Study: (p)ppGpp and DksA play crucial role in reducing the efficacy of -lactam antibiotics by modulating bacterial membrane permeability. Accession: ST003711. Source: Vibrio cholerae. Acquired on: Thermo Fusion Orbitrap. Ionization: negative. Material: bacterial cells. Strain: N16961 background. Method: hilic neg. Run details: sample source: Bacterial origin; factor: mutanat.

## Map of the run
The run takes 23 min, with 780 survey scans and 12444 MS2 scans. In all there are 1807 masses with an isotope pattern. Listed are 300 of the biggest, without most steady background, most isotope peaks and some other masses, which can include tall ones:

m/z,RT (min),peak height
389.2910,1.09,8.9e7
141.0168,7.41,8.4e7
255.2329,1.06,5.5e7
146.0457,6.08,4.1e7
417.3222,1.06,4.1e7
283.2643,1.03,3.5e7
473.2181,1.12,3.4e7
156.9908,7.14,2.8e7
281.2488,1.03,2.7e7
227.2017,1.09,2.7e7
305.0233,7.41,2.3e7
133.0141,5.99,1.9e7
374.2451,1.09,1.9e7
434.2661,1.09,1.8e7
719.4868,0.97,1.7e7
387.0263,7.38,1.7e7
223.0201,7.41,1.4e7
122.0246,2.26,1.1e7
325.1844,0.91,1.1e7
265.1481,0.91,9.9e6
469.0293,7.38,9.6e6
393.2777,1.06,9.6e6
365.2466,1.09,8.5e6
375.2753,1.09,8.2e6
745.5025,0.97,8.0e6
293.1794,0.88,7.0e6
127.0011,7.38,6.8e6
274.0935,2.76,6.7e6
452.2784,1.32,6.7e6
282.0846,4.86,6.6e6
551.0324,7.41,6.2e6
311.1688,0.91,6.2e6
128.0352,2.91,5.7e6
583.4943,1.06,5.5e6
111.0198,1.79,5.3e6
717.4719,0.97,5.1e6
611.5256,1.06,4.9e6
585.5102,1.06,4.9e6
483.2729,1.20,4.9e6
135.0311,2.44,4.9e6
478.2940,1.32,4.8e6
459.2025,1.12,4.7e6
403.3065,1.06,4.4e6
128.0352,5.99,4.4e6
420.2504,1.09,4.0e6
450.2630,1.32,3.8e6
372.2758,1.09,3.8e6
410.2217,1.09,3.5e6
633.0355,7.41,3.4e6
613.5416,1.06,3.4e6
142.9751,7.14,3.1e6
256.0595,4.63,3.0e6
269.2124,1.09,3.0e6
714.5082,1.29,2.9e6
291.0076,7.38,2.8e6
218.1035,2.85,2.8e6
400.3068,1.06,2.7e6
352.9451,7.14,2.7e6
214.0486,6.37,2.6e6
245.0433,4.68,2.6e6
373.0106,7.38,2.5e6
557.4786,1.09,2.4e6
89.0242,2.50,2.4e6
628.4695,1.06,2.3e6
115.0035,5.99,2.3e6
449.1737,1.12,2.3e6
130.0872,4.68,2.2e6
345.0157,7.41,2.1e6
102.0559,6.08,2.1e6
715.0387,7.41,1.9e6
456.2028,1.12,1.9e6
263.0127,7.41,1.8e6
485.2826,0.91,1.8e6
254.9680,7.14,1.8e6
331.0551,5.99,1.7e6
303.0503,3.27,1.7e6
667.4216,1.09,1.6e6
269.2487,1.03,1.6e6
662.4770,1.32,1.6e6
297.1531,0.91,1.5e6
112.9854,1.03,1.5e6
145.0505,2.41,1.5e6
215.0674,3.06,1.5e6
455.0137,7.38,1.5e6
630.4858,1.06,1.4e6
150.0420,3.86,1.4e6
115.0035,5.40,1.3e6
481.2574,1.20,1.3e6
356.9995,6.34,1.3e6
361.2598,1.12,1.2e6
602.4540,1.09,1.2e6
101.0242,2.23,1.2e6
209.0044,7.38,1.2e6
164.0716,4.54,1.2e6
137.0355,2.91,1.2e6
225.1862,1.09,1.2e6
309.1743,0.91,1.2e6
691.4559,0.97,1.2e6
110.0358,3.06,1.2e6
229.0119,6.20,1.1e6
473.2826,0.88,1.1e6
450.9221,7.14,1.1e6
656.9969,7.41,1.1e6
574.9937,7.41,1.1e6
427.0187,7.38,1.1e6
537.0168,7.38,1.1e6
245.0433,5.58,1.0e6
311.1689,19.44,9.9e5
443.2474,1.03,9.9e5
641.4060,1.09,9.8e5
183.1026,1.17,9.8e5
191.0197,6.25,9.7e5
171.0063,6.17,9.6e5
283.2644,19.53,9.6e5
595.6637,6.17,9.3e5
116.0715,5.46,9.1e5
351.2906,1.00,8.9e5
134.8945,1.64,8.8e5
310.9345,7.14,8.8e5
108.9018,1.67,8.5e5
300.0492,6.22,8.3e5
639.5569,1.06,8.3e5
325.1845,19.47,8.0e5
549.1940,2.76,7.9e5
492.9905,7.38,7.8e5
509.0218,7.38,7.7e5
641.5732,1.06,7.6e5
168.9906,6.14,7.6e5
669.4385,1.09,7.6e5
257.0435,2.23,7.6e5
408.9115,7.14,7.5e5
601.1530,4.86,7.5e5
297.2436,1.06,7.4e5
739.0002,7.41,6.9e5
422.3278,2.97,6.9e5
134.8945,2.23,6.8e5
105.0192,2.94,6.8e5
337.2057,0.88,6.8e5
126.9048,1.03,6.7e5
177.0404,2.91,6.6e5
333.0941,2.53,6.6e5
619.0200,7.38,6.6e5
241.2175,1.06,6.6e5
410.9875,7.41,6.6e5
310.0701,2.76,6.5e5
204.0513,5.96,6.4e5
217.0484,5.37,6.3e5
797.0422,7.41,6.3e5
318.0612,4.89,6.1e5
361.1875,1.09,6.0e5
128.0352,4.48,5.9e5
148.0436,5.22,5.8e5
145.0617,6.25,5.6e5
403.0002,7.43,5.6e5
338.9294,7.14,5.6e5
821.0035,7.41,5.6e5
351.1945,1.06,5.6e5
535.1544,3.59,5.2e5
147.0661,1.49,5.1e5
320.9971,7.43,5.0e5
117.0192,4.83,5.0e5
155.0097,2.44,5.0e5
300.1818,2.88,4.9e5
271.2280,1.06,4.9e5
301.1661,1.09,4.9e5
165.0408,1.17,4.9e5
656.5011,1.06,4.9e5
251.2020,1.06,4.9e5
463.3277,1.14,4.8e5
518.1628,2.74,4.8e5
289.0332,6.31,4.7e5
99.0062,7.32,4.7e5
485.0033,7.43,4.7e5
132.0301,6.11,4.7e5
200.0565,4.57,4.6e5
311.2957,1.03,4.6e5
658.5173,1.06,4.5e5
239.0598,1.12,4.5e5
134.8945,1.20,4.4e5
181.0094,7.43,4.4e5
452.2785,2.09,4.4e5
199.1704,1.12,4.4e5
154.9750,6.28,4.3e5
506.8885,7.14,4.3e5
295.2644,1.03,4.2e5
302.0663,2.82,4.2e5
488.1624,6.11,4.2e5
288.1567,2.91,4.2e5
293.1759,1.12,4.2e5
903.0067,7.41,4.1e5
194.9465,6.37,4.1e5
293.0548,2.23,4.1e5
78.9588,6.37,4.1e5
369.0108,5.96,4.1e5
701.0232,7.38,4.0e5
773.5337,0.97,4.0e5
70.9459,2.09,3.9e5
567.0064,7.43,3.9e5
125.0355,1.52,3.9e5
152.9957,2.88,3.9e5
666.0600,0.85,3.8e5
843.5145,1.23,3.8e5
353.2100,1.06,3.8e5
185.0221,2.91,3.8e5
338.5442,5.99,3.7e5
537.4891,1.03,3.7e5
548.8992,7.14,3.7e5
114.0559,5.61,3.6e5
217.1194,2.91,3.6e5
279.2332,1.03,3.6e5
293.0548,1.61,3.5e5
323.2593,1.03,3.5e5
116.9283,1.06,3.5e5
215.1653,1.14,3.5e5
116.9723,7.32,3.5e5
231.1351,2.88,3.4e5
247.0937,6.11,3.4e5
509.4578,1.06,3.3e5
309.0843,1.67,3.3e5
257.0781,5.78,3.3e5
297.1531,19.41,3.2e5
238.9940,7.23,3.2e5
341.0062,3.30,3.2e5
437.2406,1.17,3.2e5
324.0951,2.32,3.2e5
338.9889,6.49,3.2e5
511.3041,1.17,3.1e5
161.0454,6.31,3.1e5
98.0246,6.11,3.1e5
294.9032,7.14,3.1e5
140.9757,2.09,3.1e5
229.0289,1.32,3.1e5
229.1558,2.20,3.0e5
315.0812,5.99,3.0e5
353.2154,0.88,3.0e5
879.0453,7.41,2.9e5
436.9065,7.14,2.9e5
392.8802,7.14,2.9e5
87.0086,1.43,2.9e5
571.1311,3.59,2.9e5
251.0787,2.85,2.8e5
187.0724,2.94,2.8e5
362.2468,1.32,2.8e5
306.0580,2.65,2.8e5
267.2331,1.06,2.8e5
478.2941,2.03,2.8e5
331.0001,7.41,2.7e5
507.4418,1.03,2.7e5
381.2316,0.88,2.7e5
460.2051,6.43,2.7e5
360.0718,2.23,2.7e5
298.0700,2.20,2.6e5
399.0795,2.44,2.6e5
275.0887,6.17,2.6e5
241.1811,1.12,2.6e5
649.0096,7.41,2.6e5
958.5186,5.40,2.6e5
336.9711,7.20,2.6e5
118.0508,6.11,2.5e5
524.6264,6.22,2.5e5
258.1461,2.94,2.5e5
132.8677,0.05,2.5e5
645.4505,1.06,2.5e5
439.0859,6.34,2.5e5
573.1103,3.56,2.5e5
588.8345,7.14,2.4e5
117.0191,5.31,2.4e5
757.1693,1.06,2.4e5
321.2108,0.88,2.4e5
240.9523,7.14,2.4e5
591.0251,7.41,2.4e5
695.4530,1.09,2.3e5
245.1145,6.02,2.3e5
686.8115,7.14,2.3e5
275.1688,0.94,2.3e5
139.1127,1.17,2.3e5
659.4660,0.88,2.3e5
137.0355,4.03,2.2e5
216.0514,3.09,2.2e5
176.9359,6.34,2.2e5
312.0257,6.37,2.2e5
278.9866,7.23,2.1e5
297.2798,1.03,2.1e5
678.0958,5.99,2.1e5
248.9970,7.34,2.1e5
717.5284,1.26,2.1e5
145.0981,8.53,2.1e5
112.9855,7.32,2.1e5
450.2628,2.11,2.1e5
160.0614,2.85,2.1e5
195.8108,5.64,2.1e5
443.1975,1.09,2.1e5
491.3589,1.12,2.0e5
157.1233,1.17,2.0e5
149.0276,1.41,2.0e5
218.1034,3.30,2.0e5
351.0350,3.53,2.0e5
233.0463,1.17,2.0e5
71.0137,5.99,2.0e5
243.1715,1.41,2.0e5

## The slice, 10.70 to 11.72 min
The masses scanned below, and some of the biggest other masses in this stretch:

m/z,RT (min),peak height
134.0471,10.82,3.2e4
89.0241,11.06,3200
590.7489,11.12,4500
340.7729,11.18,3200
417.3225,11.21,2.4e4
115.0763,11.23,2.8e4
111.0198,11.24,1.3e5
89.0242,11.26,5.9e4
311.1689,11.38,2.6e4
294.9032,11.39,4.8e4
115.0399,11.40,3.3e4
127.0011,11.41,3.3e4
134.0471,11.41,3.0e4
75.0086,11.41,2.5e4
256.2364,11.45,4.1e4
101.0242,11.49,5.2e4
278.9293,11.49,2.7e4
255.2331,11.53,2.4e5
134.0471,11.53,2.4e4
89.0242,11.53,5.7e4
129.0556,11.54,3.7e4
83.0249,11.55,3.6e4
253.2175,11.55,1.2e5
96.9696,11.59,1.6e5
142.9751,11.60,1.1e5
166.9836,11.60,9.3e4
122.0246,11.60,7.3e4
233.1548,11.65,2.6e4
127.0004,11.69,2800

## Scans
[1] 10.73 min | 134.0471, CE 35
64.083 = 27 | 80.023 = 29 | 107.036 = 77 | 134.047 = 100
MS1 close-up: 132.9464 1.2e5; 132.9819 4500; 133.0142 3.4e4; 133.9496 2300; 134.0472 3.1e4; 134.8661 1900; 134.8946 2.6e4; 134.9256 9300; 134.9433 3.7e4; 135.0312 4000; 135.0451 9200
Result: The ion is C5H4N5-.
Fragment ions: 134.047 C5H4N5- precursor | 107.036 C4H3N4- (HCN lost)

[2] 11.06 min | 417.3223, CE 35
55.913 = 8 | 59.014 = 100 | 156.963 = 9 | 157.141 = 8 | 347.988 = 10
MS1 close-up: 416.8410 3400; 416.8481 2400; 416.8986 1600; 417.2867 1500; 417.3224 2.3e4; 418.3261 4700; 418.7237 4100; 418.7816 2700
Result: The ion is C23H45O6-.
Fragment ions: 59.014 C2H3O2-

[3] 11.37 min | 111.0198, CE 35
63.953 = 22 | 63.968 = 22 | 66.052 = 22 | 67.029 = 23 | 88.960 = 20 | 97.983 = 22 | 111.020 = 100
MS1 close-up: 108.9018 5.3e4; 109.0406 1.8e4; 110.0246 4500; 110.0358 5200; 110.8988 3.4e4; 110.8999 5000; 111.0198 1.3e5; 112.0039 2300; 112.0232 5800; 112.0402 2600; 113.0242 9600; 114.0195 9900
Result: Reads as inorganic or metal-containing ion.

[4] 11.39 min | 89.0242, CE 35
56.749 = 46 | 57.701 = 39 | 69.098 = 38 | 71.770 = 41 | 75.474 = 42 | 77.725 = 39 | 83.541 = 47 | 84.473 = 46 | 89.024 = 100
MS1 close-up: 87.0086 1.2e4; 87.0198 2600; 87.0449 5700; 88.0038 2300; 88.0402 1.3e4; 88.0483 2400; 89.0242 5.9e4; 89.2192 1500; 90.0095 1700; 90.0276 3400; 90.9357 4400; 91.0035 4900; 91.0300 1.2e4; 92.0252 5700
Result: Best ion formula, uncertain: C3H5O3-. This scan alone may not settle the call. Much of the strong signal is not assigned to this ion.

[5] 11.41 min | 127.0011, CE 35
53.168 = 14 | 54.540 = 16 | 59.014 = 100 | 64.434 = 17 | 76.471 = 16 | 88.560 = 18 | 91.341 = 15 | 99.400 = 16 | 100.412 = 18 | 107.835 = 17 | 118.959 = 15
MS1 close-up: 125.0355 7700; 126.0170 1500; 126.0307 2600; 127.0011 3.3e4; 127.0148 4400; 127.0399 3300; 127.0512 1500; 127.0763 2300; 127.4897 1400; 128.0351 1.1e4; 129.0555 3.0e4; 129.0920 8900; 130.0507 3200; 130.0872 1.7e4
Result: The ion is C3H4NaO4-. Another ion of the same compound would help confirm this. Much of the strong signal is not assigned to this ion.

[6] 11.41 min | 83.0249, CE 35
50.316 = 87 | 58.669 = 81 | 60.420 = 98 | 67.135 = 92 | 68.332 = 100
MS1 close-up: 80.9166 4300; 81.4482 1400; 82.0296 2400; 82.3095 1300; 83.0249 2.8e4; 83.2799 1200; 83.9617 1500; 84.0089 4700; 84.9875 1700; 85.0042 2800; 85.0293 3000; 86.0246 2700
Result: The ion is C3H3N2O-. This scan alone may not settle the call. Much of the strong signal is not assigned to this ion.

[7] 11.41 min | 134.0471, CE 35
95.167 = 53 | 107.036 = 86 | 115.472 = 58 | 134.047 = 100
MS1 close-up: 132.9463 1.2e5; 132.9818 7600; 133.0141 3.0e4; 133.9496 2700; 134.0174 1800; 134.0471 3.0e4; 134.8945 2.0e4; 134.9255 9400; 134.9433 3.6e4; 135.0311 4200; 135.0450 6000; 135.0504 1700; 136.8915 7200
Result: The ion is C5H4N5-. This scan alone may not settle the call.

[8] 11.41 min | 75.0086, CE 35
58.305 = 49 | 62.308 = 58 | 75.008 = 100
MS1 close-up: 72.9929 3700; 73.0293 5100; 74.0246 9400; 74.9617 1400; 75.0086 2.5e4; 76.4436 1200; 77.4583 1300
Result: The ion is C2H3O3-. May be an in-source fragment. Much of the strong signal is not assigned to this ion.

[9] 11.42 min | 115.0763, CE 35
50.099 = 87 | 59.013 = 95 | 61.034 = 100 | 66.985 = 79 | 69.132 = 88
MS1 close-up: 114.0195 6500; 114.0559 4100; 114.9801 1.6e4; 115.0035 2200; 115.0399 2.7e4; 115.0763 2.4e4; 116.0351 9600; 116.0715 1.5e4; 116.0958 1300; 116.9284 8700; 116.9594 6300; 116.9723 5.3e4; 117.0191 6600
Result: Best ion formula, uncertain: C6H11O2-. Much of the strong signal is not assigned to this ion. The spectrum may be mixed.

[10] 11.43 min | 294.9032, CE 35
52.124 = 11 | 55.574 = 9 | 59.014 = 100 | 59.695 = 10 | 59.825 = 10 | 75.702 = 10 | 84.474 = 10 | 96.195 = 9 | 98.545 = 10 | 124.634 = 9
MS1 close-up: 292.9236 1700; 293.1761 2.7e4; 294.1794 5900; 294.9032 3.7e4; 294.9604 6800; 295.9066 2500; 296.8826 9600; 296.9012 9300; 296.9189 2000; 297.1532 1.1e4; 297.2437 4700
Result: Probably not a sample metabolite as such: salt cluster ion, C4H6O8ClK2-. This scan alone may not settle the call.

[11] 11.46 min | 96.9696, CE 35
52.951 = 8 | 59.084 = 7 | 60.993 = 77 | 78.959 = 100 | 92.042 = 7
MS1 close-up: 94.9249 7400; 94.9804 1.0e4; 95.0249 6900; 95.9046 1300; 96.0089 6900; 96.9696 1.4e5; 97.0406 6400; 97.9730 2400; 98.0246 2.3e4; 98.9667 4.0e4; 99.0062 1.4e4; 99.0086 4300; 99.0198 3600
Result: Likely formula CH3ClO3 ([M-H]-, ion CH2ClO3-). This scan alone may not settle the call.
Fragment ions: 78.959 CClO2- (H2O lost) | 60.993 CHO3- (HCl lost)
Possible structures (probability): chloromethanetriol, OC(O)(O)Cl as [M-H]-: 0.28 | Carbonic acid, O=C(O)O as [M+Cl]-: 0.04 | something else: 0.68

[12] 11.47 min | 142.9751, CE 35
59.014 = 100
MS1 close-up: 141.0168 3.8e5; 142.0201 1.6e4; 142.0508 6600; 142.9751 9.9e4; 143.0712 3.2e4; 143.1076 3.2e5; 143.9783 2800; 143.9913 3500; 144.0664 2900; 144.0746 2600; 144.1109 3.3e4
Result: Best ion formula, uncertain: C2H4ClO5-. Another ion of the same compound would help confirm this. The spectrum may be mixed.

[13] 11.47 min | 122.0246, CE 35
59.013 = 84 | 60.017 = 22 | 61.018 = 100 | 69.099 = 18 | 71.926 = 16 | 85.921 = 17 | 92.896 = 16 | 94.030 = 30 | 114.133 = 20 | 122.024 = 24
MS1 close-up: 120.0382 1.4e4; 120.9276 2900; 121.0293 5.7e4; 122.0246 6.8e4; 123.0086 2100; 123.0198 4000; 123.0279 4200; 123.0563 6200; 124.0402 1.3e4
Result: Likely formula C6H5NO2 ([M-H]-, ion C6H4NO2-).

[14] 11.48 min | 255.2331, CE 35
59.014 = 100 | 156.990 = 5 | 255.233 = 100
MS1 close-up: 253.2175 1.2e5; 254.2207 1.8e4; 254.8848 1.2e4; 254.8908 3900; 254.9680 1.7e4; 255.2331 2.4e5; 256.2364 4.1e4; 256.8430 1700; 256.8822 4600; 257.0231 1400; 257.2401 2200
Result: The ion is C16H31O2-. This scan alone may not settle the call.
Fragment ions: 255.233 C16H31O2- precursor | 59.014 C2H3O2-
Possible structures for C16H32O2 [M-H]- (probability): Tetradecyl acetate, CCCCCCCCCCCCCCOC(C)=O: 0.17 | tetradecan-2-yl acetate, CCCCCCCCCCCCC(C)OC(C)=O: 0.03 | something else: 0.80

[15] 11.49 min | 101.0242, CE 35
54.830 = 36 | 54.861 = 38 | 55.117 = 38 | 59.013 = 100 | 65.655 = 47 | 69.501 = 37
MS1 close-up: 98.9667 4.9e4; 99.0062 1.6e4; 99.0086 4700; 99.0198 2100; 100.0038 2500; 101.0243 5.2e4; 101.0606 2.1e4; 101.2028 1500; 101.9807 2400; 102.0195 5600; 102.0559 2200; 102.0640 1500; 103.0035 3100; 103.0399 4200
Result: The ion is C4H5O3-. This scan alone may not settle the call. Much of the strong signal is not assigned to this ion.

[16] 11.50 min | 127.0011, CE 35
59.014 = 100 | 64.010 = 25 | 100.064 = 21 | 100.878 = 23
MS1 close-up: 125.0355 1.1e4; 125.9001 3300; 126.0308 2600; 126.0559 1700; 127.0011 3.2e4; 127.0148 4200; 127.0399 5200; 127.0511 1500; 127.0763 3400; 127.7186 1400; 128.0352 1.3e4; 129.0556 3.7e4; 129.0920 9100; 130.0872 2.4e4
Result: Likely formula C3H6O4 ([M+Na-2H]-, ion C3H4NaO4-). Another ion of the same compound would help confirm this.
Fragment ions: 59.014 C2H3O2- (CHNaO2 lost)

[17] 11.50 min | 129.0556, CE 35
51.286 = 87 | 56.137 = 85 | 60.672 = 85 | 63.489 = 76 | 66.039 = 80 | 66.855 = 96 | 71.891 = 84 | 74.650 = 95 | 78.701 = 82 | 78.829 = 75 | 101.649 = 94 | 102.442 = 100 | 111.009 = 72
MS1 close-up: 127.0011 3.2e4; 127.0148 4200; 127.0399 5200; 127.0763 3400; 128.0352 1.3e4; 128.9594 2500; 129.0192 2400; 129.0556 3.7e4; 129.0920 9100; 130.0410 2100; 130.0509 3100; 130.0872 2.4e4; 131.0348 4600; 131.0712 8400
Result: Best ion formula, uncertain: C6H9O3-. This scan alone may not settle the call. Much of the strong signal is not assigned to this ion.

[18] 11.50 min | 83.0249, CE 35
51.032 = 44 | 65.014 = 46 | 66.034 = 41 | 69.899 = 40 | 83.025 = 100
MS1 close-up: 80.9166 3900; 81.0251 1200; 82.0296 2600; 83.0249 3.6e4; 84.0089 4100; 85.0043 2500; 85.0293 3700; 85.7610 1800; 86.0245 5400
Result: The ion is C3H3N2O-. This scan alone may not settle the call.

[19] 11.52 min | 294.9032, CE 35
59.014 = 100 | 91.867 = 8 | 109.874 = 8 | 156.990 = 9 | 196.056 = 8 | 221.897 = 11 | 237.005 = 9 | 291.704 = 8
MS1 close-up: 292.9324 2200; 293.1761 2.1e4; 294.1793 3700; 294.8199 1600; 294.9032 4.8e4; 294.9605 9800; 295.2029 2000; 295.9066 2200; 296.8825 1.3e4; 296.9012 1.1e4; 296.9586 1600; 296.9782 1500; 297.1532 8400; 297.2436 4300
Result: Probably not a sample metabolite as such: salt cluster ion, C4H6O8ClK2-. This scan alone may not settle the call.

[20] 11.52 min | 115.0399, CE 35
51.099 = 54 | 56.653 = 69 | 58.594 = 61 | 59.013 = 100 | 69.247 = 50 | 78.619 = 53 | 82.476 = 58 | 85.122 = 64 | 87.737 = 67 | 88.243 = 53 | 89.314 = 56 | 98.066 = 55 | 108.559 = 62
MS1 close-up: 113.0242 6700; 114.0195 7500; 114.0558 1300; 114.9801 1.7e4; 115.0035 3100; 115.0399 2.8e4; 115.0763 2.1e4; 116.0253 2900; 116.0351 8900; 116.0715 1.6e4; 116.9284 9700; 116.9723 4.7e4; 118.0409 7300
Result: Best ion formula, uncertain: C5H7O3-. Much of the strong signal is not assigned to this ion. The spectrum may be mixed.

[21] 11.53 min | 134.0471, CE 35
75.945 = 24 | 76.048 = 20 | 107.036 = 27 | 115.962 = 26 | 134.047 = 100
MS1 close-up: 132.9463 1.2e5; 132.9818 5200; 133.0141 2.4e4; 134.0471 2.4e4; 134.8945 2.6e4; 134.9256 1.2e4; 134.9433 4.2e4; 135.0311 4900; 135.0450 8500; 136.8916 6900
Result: The ion is C5H4N5-.

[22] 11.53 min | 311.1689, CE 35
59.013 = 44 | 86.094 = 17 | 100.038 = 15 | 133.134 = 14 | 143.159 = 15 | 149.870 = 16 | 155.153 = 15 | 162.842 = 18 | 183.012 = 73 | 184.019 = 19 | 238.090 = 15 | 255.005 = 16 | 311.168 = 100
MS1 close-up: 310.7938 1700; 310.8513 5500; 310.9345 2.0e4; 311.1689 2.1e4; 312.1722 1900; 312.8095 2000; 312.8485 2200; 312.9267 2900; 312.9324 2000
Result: The ion is C17H27O3S-. This scan alone may not settle the call. The spectrum may be mixed.

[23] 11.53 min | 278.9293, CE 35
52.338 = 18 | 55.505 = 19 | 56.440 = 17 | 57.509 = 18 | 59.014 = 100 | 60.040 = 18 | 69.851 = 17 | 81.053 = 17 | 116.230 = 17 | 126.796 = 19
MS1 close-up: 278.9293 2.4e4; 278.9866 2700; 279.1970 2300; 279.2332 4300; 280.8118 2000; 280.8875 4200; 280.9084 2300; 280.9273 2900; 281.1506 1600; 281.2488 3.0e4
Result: Probably not a sample metabolite as such: salt cluster ion, C4H6O8ClNaK-. This scan alone may not settle the call.

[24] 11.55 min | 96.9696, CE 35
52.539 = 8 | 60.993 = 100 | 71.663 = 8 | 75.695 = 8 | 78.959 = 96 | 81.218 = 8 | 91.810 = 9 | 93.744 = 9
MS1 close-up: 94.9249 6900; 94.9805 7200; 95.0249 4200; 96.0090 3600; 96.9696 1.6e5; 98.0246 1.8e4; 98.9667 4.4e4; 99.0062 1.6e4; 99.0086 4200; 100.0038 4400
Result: Best ion formula, uncertain: CH2ClO3-. This scan alone may not settle the call.
Fragment ions: 78.959 CClO2- (H2O lost) | 60.993 CHO3- (HCl lost)
Possible structures (probability): chloromethanetriol, OC(O)(O)Cl as [M-H]-: 0.19 | Carbonic acid, O=C(O)O as [M+Cl]-: 0.05 | something else: 0.76

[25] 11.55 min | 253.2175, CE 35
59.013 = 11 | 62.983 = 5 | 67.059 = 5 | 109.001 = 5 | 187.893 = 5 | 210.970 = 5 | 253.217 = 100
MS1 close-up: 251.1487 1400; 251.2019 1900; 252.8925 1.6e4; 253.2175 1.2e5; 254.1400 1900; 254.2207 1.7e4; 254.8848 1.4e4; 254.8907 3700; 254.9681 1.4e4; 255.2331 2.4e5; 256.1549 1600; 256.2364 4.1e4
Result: The ion is C16H29O2-.

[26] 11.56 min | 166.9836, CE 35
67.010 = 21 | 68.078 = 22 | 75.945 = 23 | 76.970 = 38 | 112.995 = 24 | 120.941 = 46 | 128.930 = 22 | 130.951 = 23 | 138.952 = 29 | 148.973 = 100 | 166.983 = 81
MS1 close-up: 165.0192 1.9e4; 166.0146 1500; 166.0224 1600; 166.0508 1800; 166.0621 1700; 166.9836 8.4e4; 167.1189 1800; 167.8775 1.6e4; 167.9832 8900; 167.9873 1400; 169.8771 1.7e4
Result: Reads as inorganic or metal-containing ion.

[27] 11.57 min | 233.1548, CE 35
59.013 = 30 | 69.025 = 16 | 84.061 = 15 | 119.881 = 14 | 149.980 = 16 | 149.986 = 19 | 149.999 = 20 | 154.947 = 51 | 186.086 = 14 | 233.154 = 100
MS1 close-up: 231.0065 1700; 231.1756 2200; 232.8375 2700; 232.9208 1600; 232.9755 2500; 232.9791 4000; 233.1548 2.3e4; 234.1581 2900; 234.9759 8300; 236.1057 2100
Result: Best ion formula, uncertain: C15H21O2-. This scan alone may not settle the call. Much of the strong signal is not assigned to this ion.

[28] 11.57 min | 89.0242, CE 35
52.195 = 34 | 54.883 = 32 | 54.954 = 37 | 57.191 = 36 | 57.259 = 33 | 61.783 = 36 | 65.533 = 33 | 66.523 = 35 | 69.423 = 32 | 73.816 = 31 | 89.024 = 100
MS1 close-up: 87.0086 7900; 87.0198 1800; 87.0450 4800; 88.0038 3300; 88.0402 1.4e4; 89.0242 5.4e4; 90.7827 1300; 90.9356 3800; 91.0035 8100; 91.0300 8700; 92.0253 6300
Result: The ion is C3H5O3-. May be an in-source fragment. Much of the strong signal is not assigned to this ion.

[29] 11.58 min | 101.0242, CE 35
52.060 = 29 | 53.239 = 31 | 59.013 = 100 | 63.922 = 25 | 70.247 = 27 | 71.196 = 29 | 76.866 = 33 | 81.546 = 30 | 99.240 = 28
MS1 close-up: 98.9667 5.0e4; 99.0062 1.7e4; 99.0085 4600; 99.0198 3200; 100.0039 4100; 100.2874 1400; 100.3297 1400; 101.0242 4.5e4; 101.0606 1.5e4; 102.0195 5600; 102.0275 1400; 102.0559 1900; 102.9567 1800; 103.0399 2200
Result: Best ion formula, uncertain: C4H5O3-. Much of the strong signal is not assigned to this ion.

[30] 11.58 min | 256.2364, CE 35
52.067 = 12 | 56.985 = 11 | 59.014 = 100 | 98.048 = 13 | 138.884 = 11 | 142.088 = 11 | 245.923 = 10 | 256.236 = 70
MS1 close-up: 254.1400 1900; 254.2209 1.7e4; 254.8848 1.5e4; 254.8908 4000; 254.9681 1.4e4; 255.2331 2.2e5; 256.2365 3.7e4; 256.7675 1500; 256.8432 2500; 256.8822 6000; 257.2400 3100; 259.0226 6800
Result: Likely formula C16H32O2 ([M-H]-, ion C16H31O2-). The selected precursor is its M+1 isotope peak.

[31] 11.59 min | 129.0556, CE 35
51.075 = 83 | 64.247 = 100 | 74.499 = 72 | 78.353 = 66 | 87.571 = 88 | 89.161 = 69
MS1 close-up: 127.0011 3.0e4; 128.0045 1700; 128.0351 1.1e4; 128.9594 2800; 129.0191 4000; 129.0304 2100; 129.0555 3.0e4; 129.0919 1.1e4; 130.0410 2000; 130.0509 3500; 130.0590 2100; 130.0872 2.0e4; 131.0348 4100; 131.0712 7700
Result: Best ion formula, uncertain: C6H9O3-. This scan alone may not settle the call. Much of the strong signal is not assigned to this ion.

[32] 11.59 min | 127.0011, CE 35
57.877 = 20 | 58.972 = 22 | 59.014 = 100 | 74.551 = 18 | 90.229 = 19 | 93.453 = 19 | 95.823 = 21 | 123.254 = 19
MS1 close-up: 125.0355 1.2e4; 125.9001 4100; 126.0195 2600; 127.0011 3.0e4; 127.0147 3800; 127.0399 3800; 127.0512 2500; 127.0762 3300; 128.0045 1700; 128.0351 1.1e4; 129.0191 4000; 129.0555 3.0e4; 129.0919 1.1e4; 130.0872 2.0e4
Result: The ion is C3H4NaO4-. Another ion of the same compound would help confirm this. Much of the strong signal is not assigned to this ion.

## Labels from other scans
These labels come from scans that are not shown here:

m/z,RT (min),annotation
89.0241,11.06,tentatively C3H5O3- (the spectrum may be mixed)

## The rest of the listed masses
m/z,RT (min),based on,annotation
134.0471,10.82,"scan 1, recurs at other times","C5H4N5- (perhaps background, or a peak's tail)"
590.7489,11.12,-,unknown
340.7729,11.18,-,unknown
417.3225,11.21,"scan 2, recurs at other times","C23H45O6- (perhaps background, or a peak's tail)"
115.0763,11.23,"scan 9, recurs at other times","tentatively C6H11O2- (the spectrum may be mixed) (perhaps background, or a peak's tail)"
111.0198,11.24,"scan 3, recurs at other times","probably an inorganic or metal-containing ion (perhaps background, or a peak's tail)"
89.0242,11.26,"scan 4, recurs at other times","tentatively C3H5O3- (the spectrum may be mixed) (perhaps background, or a peak's tail)"
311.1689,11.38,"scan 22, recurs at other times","probably C17H27O3S- (the spectrum may be mixed) (perhaps background, or a peak's tail)"
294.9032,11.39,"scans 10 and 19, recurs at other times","probably a salt cluster ion (perhaps background, or a peak's tail)"
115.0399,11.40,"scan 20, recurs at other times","tentatively C5H7O3- (the spectrum may be mixed) (perhaps background, or a peak's tail)"
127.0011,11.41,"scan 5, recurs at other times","probably C3H4NaO4- (the spectrum may be mixed) (perhaps background, or a peak's tail)"
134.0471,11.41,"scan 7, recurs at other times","probably C5H4N5- (perhaps background, or a peak's tail)"
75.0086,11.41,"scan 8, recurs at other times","probably C2H3O3- (the spectrum may be mixed) (perhaps background, or a peak's tail)"
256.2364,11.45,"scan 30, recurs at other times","perhaps an isotope peak of C16H31O2- (perhaps background, or a peak's tail)"
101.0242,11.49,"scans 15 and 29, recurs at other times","probably C4H5O3- (the spectrum may be mixed) (perhaps background, or a peak's tail)"
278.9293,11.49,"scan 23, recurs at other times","probably a salt cluster ion (perhaps background, or a peak's tail)"
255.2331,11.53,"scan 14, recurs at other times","probably C16H31O2- (perhaps background, or a peak's tail)"
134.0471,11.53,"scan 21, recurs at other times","probably C5H4N5- (perhaps background, or a peak's tail)"
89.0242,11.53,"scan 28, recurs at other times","probably C3H5O3- (the spectrum may be mixed) (perhaps background, or a peak's tail)"
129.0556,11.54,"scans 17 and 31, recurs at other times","tentatively C6H9O3- (the spectrum may be mixed) (perhaps background, or a peak's tail)"
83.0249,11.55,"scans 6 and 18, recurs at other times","probably C3H3N2O- (the spectrum may be mixed) (perhaps background, or a peak's tail)"
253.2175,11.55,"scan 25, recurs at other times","probably C16H29O2- (perhaps background, or a peak's tail)"
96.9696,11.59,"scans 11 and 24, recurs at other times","probably CH3ClO3 [M-H]- (perhaps background, or a peak's tail)"
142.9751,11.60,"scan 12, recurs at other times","tentatively C2H4ClO5- (the spectrum may be mixed) (perhaps background, or a peak's tail)"
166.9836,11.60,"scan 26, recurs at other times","probably an inorganic or metal-containing ion (perhaps background, or a peak's tail)"
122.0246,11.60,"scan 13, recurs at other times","probably C6H5NO2 [M-H]- (perhaps background, or a peak's tail)"
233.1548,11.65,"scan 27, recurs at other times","tentatively C15H21O2- (the spectrum may be mixed) (perhaps background, or a peak's tail)"
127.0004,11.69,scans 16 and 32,probably C3H6O4 [M+Na-2H]-